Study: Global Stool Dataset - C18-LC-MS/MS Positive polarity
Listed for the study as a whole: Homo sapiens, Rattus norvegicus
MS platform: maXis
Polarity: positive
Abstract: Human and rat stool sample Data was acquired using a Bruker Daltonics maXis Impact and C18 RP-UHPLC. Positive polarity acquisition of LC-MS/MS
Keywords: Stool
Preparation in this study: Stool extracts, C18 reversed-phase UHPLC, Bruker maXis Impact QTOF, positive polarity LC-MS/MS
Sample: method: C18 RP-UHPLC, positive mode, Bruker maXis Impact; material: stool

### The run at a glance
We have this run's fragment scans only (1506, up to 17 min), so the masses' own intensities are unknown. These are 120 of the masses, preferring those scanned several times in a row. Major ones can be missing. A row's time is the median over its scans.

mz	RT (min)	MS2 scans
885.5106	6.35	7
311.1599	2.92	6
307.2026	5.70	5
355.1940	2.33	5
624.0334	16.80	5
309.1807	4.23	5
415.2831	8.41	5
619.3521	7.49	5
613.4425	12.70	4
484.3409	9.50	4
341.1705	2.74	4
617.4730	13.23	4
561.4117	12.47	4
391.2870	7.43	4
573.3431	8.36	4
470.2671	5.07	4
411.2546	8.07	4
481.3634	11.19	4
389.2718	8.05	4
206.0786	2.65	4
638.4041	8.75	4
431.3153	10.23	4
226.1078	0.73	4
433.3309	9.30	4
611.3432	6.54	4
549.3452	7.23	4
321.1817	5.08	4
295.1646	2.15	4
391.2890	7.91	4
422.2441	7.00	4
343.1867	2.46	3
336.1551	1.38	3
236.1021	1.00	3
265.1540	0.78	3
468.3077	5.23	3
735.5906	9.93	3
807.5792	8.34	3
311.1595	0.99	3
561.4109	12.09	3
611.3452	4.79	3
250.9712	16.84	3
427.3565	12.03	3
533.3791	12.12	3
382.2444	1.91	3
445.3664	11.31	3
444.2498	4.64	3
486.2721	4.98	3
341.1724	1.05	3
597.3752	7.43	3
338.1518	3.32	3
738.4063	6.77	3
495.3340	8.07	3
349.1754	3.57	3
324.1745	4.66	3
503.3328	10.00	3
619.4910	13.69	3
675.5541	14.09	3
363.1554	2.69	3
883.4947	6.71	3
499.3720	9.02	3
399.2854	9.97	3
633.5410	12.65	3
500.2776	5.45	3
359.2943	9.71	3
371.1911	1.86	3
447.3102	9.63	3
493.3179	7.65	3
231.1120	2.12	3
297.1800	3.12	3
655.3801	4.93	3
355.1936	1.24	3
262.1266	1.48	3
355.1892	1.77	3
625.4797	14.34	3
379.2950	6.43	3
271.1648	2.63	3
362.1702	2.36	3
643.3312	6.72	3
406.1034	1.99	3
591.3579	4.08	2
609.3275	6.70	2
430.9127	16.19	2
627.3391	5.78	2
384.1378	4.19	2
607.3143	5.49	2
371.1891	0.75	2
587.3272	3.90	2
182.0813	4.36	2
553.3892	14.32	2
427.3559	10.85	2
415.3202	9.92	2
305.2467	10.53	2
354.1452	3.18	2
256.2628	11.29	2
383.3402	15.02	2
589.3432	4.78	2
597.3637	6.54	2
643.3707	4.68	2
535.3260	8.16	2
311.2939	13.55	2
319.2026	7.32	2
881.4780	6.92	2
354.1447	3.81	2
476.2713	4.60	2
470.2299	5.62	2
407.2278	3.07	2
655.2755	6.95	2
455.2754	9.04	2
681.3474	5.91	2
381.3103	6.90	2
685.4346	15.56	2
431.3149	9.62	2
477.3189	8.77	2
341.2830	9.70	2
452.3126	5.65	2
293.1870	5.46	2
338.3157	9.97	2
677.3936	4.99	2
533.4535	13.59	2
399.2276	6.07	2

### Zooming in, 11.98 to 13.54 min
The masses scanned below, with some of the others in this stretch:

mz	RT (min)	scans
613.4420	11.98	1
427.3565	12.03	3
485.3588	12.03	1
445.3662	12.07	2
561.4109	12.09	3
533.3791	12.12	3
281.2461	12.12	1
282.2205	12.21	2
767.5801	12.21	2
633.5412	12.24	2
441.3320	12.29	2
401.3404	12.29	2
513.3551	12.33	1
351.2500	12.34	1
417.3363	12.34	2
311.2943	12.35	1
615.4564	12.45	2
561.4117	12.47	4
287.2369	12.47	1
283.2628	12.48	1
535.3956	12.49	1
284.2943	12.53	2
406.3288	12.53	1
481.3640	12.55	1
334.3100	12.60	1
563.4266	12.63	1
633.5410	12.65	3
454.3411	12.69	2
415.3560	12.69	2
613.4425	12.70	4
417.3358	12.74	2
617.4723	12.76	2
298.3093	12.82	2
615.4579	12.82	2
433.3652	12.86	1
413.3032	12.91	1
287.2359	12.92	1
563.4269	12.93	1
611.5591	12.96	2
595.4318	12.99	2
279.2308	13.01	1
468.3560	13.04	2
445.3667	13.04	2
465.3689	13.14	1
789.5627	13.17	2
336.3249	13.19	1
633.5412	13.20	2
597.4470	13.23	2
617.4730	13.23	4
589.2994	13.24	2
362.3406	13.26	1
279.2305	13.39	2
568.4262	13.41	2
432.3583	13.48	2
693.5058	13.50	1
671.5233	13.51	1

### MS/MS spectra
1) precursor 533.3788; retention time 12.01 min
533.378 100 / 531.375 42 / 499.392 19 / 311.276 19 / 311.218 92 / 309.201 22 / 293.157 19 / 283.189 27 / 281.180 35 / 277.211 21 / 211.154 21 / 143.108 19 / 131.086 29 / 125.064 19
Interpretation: Mass differences fit H2S to 499.392. Fragments with one fitting formula: 131.086 C10H11+.

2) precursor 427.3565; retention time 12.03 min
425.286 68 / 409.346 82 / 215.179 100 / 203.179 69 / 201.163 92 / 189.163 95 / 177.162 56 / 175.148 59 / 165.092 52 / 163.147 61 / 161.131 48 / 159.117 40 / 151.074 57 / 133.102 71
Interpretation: Ion formula C29H47O2+; adduct and structure open. Estimated probability 1.00.
Peak assignments: 133.102 = C10H13+ | 151.074 = C9H11O2+ | 159.117 = C12H15+ | 161.131 = C12H17+ | 163.147 = C12H19+ | 165.092 = C10H13O2+ | 175.148 = C13H19+ | 177.162 = C13H21+ | 189.163 = C14H21+ | 201.163 = C15H21+ | 203.179 = C15H23+ | 215.179 = C16H23+ | 409.346 = C29H45O+ (H2O lost)

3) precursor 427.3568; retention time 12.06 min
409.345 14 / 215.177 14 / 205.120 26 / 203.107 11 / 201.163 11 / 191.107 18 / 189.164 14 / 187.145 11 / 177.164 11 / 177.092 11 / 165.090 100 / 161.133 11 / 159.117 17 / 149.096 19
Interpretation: Ion formula probably C29H47O2+. Estimated probability 0.67.
Peak assignments: 149.096 = C10H13O+ | 159.117 = C12H15+ | 161.133 = C12H17+ | 165.090 = C10H13O2+ | 177.092 = C11H13O2+ | 177.164 = C13H21+ | 189.164 = C14H21+ | 191.107 = C12H15O2+ | 201.163 = C15H21+ | 203.107 = C13H15O2+ | 205.120 = C13H17O2+ | 215.177 = C16H23+ | 409.345 = C29H45O+ (H2O lost)

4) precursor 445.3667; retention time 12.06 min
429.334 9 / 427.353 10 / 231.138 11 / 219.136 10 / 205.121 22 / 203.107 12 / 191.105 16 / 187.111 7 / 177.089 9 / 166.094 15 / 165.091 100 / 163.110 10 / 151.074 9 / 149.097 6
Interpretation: C29H49O3+; most likely C29H48O3 as [M+H]+. No structure assigned. Estimated probability 0.82. Class: Prenol lipids.
Candidates for C29H48O3 [M+H]+, with the chance of each: Cc1c(C)c2c(c(C)c1O)CC(=O)C(C)(CCCC(C)CCCC(C)CCCC(C)C)O2: 0.10 | Cc1c(C)c2c(c(C)c1O)CCC(C)(CCCC(C)CCCC(C)CCCC(C)C=O)O2 (in silico): 0.06 | Cc1c(C)c2c(c(C)c1O)CCC(C)(CCCC(C)CCCC(C)CCCC1(C)CO1)O2 (in silico): 0.05 | Cc1c(C)c2c(c(C=O)c1O)CCC(C)(CCCC(C)CCCC(C)CCCC(C)C)O2: 0.04 | other: 0.75
Peak assignments: 149.097 = C10H13O+ | 151.074 = C9H11O2+ | 165.091 = C10H13O2+ | 177.089 = C11H13O2+ | 187.111 = C13H15O+ | 191.105 = C12H15O2+ | 203.107 = C13H15O2+ | 205.121 = C13H17O2+ | 219.136 = C14H19O2+ | 231.138 = C15H19O2+ | 427.353 = C29H47O2+ (H2O lost) | 429.334 = C28H45O3+ (CH4 lost)

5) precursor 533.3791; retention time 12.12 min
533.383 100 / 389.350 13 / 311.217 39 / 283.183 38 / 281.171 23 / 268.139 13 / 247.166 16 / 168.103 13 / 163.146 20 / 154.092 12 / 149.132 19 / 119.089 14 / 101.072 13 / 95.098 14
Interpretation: Fragments with one fitting formula: 149.132 C11H17+, 101.072 C4H9N2O+.

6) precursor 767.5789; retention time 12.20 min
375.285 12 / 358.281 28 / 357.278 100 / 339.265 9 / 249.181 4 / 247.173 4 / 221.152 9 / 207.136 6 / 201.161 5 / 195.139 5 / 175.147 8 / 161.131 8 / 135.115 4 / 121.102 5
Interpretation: C48H79O7+; most likely C48H78O7 as [M+H]+. No structure assigned. Estimated probability 0.87. Class: Steroids and steroid derivatives.
Candidates for C48H78O7 [M+H]+, with the chance of each: CC(CCC(=O)OC1CCC2(C)C(C1)CC(O)C1C2CCC2(C)C(C(C)CCC(=O)O)CCC12)C1CCC2C3C(O)CC4CC(O)CCC4(C)C3CCC12C: 0.12 | CC(CCC(=O)OC1CCC2(C)C(CCC3C2CC(O)C2(C)C(C(C)CCC(=O)O)CCC32)C1)C1CCC2C3CCC4CC(O)CCC4(C)C3CC(O)C12C: 0.08 | CC(CCC(=O)O)C1CCC2C3C(O)CC4CC(OC(=O)CCC(C)C5CCC6C7CCC8CC(O)CCC8(C)C7CC(O)C56C)CCC4(C)C3CCC12C: 0.03 | CC(CCC(=O)OC1CCC2(C)C(C1)CC(O)C1C2CCC2(C)C(C(C)CCC(=O)O)CCC12)C1CCC2C3CC(O)C4CC(O)CCC4(C)C3CCC12C: 0.03 | CC(CCC(=O)OC1CC2CC(O)CCC2(C)C2CCC3(C)C(C(C)CCC(=O)O)CCC3C12)C1CCC2C3C(O)CC4CC(O)CCC4(C)C3CCC12C: 0.03 | other: 0.71
Peak assignments: 121.102 = C9H13+ | 161.131 = C12H17+ | 175.147 = C13H19+ | 195.139 = C12H19O2+ | 207.136 = C13H19O2+ | 221.152 = C14H21O2+ | 339.265 = C24H35O+ | 357.278 = C24H37O2+

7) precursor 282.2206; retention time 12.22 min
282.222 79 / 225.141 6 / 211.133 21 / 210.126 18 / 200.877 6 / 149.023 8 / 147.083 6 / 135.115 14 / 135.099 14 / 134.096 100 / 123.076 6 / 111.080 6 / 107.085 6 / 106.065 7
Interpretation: Likely DBDPA, CC(C)(C)c1ccc(Nc2ccc(C(C)(C)C)cc2)cc1 or a close isomer (C20H27N, [M+H]+). Estimated probability 0.74. Class: Benzene and substituted derivatives.
Candidates for C20H27N [M+H]+, with the chance of each: DBDPA, CC(C)(C)c1ccc(Nc2ccc(C(C)(C)C)cc2)cc1: 0.45 | N-phenyl-4-(2,4,4-trimethylpentan-2-yl)aniline, CC(C)(C)CC(C)(C)c1ccc(Nc2ccccc2)cc1: 0.15 | other: 0.40
Peak assignments: 106.065 = C7H8N+ | 107.085 = C8H11+ | 134.096 = C9H12N+ | 210.126 = C15H16N+ (C5H12 lost) | 282.222 = C20H28N+ (precursor)

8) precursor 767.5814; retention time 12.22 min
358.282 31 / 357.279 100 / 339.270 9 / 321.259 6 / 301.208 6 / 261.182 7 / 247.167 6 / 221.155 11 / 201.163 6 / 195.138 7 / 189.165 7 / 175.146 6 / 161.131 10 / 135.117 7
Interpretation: C48H79O7+; most likely C48H78O7 as [M+H]+. No structure assigned. Estimated probability 0.86. Class: Steroids and steroid derivatives.
Candidates for C48H78O7 [M+H]+, with the chance of each: CC(CCC(=O)OC1CCC2(C)C(C1)CC(O)C1C2CCC2(C)C(C(C)CCC(=O)O)CCC12)C1CCC2C3C(O)CC4CC(O)CCC4(C)C3CCC12C: 0.12 | CC(CCC(=O)OC1CCC2(C)C(CCC3C2CC(O)C2(C)C(C(C)CCC(=O)O)CCC32)C1)C1CCC2C3CCC4CC(O)CCC4(C)C3CC(O)C12C: 0.08 | CC(CCC(=O)O)C1CCC2C3C(O)CC4CC(OC(=O)CCC(C)C5CCC6C7CCC8CC(O)CCC8(C)C7CC(O)C56C)CCC4(C)C3CCC12C: 0.03 | CC(CCC(=O)OC1CCC2(C)C(C1)CC(O)C1C2CCC2(C)C(C(C)CCC(=O)O)CCC12)C1CCC2C3CC(O)C4CC(O)CCC4(C)C3CCC12C: 0.03 | CC(CCC(=O)OC1CC2CC(O)CCC2(C)C2CCC3(C)C(C(C)CCC(=O)O)CCC3C12)C1CCC2C3C(O)CC4CC(O)CCC4(C)C3CCC12C: 0.03 | other: 0.71
Peak assignments: 135.117 = C10H15+ | 175.146 = C13H19+ | 189.165 = C14H21+ | 195.138 = C12H19O2+ | 201.163 = C15H21+ | 221.155 = C14H21O2+ | 247.167 = C16H23O2+ | 321.259 = C24H33+ | 339.270 = C24H35O+ | 357.279 = C24H37O2+

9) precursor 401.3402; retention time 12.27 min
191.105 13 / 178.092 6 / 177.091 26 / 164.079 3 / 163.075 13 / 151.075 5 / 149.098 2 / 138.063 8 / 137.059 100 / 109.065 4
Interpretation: Ion formula C27H45O2+; adduct and structure open. Estimated probability 0.99. Class: Prenol lipids.
Peak assignments: 109.065 = C7H9O+ | 137.059 = C8H9O2+ | 151.075 = C9H11O2+ | 163.075 = C10H11O2+ | 177.091 = C11H13O2+ | 191.105 = C12H15O2+

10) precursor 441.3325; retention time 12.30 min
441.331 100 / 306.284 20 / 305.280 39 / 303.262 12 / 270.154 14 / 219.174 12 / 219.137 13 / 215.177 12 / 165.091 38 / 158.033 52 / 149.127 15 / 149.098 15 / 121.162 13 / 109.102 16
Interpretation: Fragments with one fitting formula: 149.127 C6H17N2O2+, 109.102 C8H13+.

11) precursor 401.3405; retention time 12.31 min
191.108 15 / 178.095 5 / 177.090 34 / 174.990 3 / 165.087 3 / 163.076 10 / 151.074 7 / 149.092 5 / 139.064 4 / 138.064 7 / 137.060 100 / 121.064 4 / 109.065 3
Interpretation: Ion formula C27H45O2+; adduct and structure open. Estimated probability 0.97. Class: Prenol lipids. A better scan would help confirm this.
Peak assignments: 121.064 = C8H9O+ | 137.060 = C8H9O2+ | 151.074 = C9H11O2+ | 163.076 = C10H11O2+ | 177.090 = C11H13O2+ | 191.108 = C12H15O2+

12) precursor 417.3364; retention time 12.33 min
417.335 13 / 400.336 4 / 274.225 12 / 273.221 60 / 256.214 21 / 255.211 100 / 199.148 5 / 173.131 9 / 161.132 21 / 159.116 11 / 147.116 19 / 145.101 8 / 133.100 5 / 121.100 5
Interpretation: C27H44O3, [M+H]+: Tigogenin or an isomer (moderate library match). CC1CCC2(OC1)OC1CC3C4CCC5CC(O)CCC5(C)C4CCC3(C)C1C2C. (Prenol lipids).
Peak assignments: 121.100 = C9H13+ | 133.100 = C10H13+ | 145.101 = C11H13+ | 147.116 = C11H15+ | 159.116 = C12H15+ | 161.132 = C12H17+ | 173.131 = C13H17+ | 255.211 = C19H27+ | 273.221 = C19H29O+ | 417.335 = C27H45O3+ (precursor)

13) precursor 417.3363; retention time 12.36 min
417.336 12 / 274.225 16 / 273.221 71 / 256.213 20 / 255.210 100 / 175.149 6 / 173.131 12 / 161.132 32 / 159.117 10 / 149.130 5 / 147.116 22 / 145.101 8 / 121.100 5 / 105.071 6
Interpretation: [M+H]+ of C27H44O3. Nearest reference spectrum Tigogenin, CC1CCC2(OC1)OC1CC3C4CCC5CC(O)CCC5(C)C4CCC3(C)C1C2C; the fit is partial, so an isomer is as likely. Class: Lipids and lipid-like molecules / Prenol lipids.
Peak assignments: 105.071 = C8H9+ | 121.100 = C9H13+ | 145.101 = C11H13+ | 147.116 = C11H15+ | 159.117 = C12H15+ | 161.132 = C12H17+ | 173.131 = C13H17+ | 255.210 = C19H27+ | 273.221 = C19H29O+ | 417.336 = C27H45O3+ (precursor)

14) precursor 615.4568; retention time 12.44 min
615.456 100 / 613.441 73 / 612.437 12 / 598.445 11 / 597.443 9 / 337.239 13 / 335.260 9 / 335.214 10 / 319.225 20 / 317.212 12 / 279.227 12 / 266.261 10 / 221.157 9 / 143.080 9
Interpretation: Ion formula probably C36H64NaO6+. A better scan would help confirm this.

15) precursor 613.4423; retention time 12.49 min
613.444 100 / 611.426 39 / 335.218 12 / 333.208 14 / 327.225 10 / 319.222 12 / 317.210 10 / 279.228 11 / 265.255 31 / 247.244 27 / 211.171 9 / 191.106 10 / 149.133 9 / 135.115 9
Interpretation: Fragments with one fitting formula: 149.133 C11H17+.

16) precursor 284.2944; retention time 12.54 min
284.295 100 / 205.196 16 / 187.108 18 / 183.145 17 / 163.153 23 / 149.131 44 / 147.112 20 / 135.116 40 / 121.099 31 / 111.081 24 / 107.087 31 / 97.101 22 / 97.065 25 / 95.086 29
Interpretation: Ion formula probably C18H38NO+. Some main peaks are unassigned, so the spectrum may be mixed.

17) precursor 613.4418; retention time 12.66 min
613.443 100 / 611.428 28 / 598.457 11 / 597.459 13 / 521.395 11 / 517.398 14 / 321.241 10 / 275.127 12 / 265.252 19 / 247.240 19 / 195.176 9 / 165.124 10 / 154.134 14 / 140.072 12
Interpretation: Tentative formulas, best first: C33H61N2O8+, score 0.13.

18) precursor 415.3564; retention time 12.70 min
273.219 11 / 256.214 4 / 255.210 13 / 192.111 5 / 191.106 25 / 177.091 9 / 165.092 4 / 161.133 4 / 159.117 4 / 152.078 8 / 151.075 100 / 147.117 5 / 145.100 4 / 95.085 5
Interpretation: Ion formula probably C28H47O2+. Estimated probability 0.87. Class: Prenol lipids.
Candidates for C28H46O2 [M+H]+, with the chance of each: CC(C)=CCCC(C)CCCC(C)CCCC1(C)CCc2cc(O)c(C)c(C)c2O1: 0.28 | CC(C)=CCCC(C)CCCC(C)CCCC1(C)CCc2c(C)c(O)cc(C)c2O1: 0.13 | other: 0.59
Peak assignments: 95.085 = C7H11+ | 147.117 = C11H15+ | 151.075 = C9H11O2+ | 159.117 = C12H15+ | 161.133 = C12H17+ | 165.092 = C10H13O2+ | 177.091 = C11H13O2+ | 191.106 = C12H15O2+ | 255.210 = C19H27+ | 273.219 = C19H29O+

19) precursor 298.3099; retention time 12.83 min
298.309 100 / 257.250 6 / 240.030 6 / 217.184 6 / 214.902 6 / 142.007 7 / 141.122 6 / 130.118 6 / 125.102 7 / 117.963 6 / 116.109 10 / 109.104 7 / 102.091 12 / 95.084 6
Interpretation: Ion formula probably C19H40NO+.

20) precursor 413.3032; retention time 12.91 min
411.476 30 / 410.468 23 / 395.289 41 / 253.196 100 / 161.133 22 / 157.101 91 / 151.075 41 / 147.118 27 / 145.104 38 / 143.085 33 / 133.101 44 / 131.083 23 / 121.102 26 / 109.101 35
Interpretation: Ion formula probably C27H41O3+.

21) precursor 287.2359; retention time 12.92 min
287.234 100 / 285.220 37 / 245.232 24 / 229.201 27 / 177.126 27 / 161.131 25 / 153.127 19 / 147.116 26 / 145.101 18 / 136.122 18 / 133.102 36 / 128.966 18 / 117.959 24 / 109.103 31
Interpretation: Ion formula C20H31O+; adduct and structure open.

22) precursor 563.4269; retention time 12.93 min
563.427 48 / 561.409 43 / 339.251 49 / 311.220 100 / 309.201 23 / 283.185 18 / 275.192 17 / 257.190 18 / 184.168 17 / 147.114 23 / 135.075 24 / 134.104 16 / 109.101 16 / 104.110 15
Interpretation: Fragments with one fitting formula: 109.101 C8H13+.

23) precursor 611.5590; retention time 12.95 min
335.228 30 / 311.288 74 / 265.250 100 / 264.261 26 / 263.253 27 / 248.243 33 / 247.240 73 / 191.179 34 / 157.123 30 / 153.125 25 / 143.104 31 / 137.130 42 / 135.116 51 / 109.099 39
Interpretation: Ion formula probably C38H75O5+. Some main peaks are unassigned, so the spectrum may be mixed.

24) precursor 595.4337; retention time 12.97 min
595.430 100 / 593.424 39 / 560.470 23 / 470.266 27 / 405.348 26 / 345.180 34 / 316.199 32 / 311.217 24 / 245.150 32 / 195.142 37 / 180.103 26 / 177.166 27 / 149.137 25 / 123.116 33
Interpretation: Ion formula probably C36H60NaO5+. This ion alone may not settle the call.

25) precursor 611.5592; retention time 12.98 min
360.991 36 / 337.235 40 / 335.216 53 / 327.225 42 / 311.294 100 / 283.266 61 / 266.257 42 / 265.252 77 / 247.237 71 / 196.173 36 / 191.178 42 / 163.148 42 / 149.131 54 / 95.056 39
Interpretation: Ion formula probably C38H75O5+. Some main peaks are unassigned, so the spectrum may be mixed.

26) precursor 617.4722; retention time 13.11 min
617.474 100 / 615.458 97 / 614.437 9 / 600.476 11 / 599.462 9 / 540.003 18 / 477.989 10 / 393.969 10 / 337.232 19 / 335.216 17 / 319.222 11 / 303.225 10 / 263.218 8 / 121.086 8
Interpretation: Ion formula probably C36H66NaO6+. A better scan would help confirm this.

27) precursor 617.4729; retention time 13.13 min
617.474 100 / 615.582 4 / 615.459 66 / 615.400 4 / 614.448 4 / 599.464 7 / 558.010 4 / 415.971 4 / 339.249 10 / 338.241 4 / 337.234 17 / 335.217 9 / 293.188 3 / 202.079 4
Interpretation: Ion formula probably C36H66NaO6+. A better scan would help confirm this.

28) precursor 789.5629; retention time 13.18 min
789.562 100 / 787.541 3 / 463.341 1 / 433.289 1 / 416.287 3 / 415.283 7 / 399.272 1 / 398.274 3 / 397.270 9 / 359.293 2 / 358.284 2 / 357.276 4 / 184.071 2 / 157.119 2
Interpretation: Likely CC(CCC(=O)O)C1CCC2C3C(O)CC4CC(OC(=O)CCC(C)C5CCC6C7CCC8CC(O)CCC8(C)C7CC(O)C56C)CCC4(C)C3CCC12C or a close isomer (C48H78O7, [M+Na]+). Estimated probability 0.77. Class: Steroids and steroid derivatives. A better scan would help confirm this.
Candidates for C48H78O7 [M+Na]+, with the chance of each: CC(CCC(=O)O)C1CCC2C3C(O)CC4CC(OC(=O)CCC(C)C5CCC6C7CCC8CC(O)CCC8(C)C7CC(O)C56C)CCC4(C)C3CCC12C: 0.13 | CC(CCC(=O)OC1CCC2(C)C(CCC3C2CC(O)C2(C)C(C(C)CCC(=O)O)CCC32)C1)C1CCC2C3CCC4CC(O)CCC4(C)C3CC(O)C12C: 0.07 | CC(CCC(=O)OC1CCC2(C)C(C1)CC(O)C1C2CCC2(C)C(C(C)CCC(=O)O)CCC12)C1CCC2C3C(O)CC4CC(O)CCC4(C)C3CCC12C: 0.05 | CC(CCC(=O)OC1CC2CC(O)CCC2(C)C2CCC3(C)C(C(C)CCC(=O)O)CCC3C12)C1CCC2C3C(O)CC4CC(O)CCC4(C)C3CCC12C: 0.03 | other: 0.72

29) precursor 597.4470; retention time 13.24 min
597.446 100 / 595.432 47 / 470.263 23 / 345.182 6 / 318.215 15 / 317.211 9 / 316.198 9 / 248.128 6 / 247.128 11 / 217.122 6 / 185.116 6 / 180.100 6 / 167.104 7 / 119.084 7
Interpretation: Ion formula probably C36H62NaO5+. This ion alone may not settle the call. Estimated probability 0.79.
Peak assignments: 167.104 = C8H16NaO2+ | 217.122 = C14H17O2+ | 247.128 = C13H20NaO3+ | 597.446 = C36H62NaO5+ (precursor)

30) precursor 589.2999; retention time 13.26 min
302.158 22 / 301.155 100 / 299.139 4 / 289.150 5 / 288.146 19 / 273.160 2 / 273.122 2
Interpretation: C33H41N4O6+; most likely C33H40N4O6 as [M+H]+. No structure assigned. Estimated probability 0.78. Class: Tetrapyrroles and derivatives.
Candidates for C33H40N4O6 [M+H]+, with the chance of each: CCC1=C(C)C(=Cc2[nH]c(Cc3[nH]c(C=C4NC(=O)C(CC)=C4C)c(C)c3CCC(=O)O)c(CCC(=O)O)c2C)NC1=O: 0.25 | CCC1=C(C)C(=Cc2[nH]c(Cc3[nH]c(C=C4NC(=O)C(C)=C4CC)c(C)c3CCC(=O)O)c(CCC(=O)O)c2C)NC1=O: 0.20 | CCC1=C(C)C(=O)N=C1Cc1[nH]c(Cc2[nH]c(CC3=NC(=O)C(C)=C3CC)c(C)c2CCC(=O)O)c(CCC(=O)O)c1C: 0.06 | CCC1=C(C)C(=O)NC1=Cc1[nH]c(Cc2[nH]c(CC3=NC(=O)C(C)=C3CC)c(CCC(=O)O)c2C)c(C)c1CCC(=O)O: 0.04 | other: 0.45
Peak assignments: 301.155 = C17H21N2O3+

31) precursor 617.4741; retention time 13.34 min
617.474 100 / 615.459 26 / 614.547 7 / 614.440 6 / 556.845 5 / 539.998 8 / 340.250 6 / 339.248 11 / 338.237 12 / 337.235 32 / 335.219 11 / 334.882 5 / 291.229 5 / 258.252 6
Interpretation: Ion formula probably C36H66NaO6+. A better scan would help confirm this.

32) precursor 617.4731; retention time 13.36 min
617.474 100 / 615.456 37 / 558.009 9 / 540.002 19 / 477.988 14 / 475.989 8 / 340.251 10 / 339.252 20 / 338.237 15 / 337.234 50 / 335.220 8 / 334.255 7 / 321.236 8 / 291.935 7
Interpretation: Ion formula probably C36H66NaO6+. A better scan would help confirm this.

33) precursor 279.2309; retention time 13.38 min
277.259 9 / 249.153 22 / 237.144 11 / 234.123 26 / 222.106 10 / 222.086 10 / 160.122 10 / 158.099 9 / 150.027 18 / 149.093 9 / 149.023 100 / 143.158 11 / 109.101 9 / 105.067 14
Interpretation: Ion formula probably C18H31O2+. A better scan would help confirm this. Some main peaks are unassigned, so the spectrum may be mixed.

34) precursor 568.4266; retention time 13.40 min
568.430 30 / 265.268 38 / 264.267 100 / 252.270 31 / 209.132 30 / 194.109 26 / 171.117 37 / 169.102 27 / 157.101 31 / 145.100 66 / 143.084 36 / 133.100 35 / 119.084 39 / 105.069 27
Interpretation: Fragments with one fitting formula: 171.117 C13H15+, 157.101 C12H13+.

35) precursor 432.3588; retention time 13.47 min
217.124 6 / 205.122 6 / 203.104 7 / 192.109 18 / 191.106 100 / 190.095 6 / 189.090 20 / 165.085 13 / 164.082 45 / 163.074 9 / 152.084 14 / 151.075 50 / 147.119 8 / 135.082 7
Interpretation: Tentative formulas, best first: C26H46N3O2+, score 0.16.

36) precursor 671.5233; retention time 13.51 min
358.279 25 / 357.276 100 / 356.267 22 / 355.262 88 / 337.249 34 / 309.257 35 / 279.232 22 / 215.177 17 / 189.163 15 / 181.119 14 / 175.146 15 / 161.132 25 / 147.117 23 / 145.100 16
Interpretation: Likely cholic acid-C18:2, CCCCCC=CCC=CCCCCCCCC(=O)OC1CCC2(C)C(C1)CC(O)C1C2CC(O)C2(C)C(C(C)CCC(=O)O)CCC12 or a close isomer (C42H70O6, [M+H]+). Estimated probability 0.73. Class: Steroids and steroid derivatives.
Peak assignments: 145.100 = C11H13+ | 147.117 = C11H15+ | 161.132 = C12H17+ | 175.146 = C13H19+ | 189.163 = C14H21+ | 215.177 = C16H23+ | 279.232 = C18H31O2+ | 309.257 = C23H33+ | 337.249 = C24H33O+ | 355.262 = C24H35O2+ | 357.276 = C24H37O2+

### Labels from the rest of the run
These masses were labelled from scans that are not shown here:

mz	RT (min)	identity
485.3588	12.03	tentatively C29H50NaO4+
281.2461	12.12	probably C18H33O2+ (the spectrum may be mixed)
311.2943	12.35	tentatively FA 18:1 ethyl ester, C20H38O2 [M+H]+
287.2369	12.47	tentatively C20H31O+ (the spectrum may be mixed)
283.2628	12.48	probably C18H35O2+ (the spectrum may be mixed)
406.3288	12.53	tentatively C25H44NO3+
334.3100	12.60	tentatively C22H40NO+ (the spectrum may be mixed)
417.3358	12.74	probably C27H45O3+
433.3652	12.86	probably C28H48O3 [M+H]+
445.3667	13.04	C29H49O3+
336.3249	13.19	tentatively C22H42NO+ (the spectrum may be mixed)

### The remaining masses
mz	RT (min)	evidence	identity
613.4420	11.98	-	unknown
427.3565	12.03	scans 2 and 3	C29H47O2+
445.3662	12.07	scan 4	probably C29H48O3 [M+H]+
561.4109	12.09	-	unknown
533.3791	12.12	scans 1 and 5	unknown
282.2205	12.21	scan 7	likely DBDPA or an isomer, C20H27N [M+H]+, usually a lab contaminant
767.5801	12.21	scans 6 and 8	probably C48H78O7 [M+H]+
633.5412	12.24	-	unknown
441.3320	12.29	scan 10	unknown
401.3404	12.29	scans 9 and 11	C27H45O2+
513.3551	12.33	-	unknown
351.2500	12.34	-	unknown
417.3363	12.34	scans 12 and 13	tentatively Tigogenin or an isomer, C27H44O3 [M+H]+
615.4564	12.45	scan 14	tentatively C36H64NaO6+
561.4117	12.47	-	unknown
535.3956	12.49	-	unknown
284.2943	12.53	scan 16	tentatively C18H38NO+ (the spectrum may be mixed)
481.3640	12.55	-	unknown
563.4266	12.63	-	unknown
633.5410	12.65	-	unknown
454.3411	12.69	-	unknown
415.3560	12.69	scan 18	tentatively C28H47O2+
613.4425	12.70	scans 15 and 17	unknown
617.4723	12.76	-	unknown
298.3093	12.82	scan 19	tentatively C19H40NO+
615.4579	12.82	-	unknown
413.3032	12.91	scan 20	tentatively C27H41O3+
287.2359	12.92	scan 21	probably C20H31O+
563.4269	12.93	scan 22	unknown
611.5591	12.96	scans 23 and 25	tentatively C38H75O5+ (the spectrum may be mixed)
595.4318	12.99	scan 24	tentatively C36H60NaO5+
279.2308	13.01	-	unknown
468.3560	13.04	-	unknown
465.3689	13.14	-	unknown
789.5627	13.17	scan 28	likely CC(CCC(=O)O)C1CCC2C3C(O)CC4CC(OC(=O)CCC(C)C5CCC6C7CCC8CC(O)CCC8(C)C7CC(O)C56C)CCC4(C)C3CCC12C or an isomer, C48H78O7 [M+Na]+
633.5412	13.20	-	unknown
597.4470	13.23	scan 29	tentatively C36H62NaO5+
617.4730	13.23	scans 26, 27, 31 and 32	tentatively C36H66NaO6+
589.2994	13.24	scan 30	probably C33H40N4O6 [M+H]+
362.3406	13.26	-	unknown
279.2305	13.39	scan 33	tentatively C18H31O2+ (the spectrum may be mixed)
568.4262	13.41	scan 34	unknown
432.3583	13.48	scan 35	unknown
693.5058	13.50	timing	probably [M+Na]+ of the molecule that gives 671.5233 (likely cholic acid-C18:2 or an isomer)
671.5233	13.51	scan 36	likely cholic acid-C18:2 or an isomer, C42H70O6 [M+H]+

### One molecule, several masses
- At 13.51 min, 2 masses probably come from one molecule, likely cholic acid-C18:2 or an isomer (C42H70O6): 671.5233 [M+H]+ and 693.5058 [M+Na]+.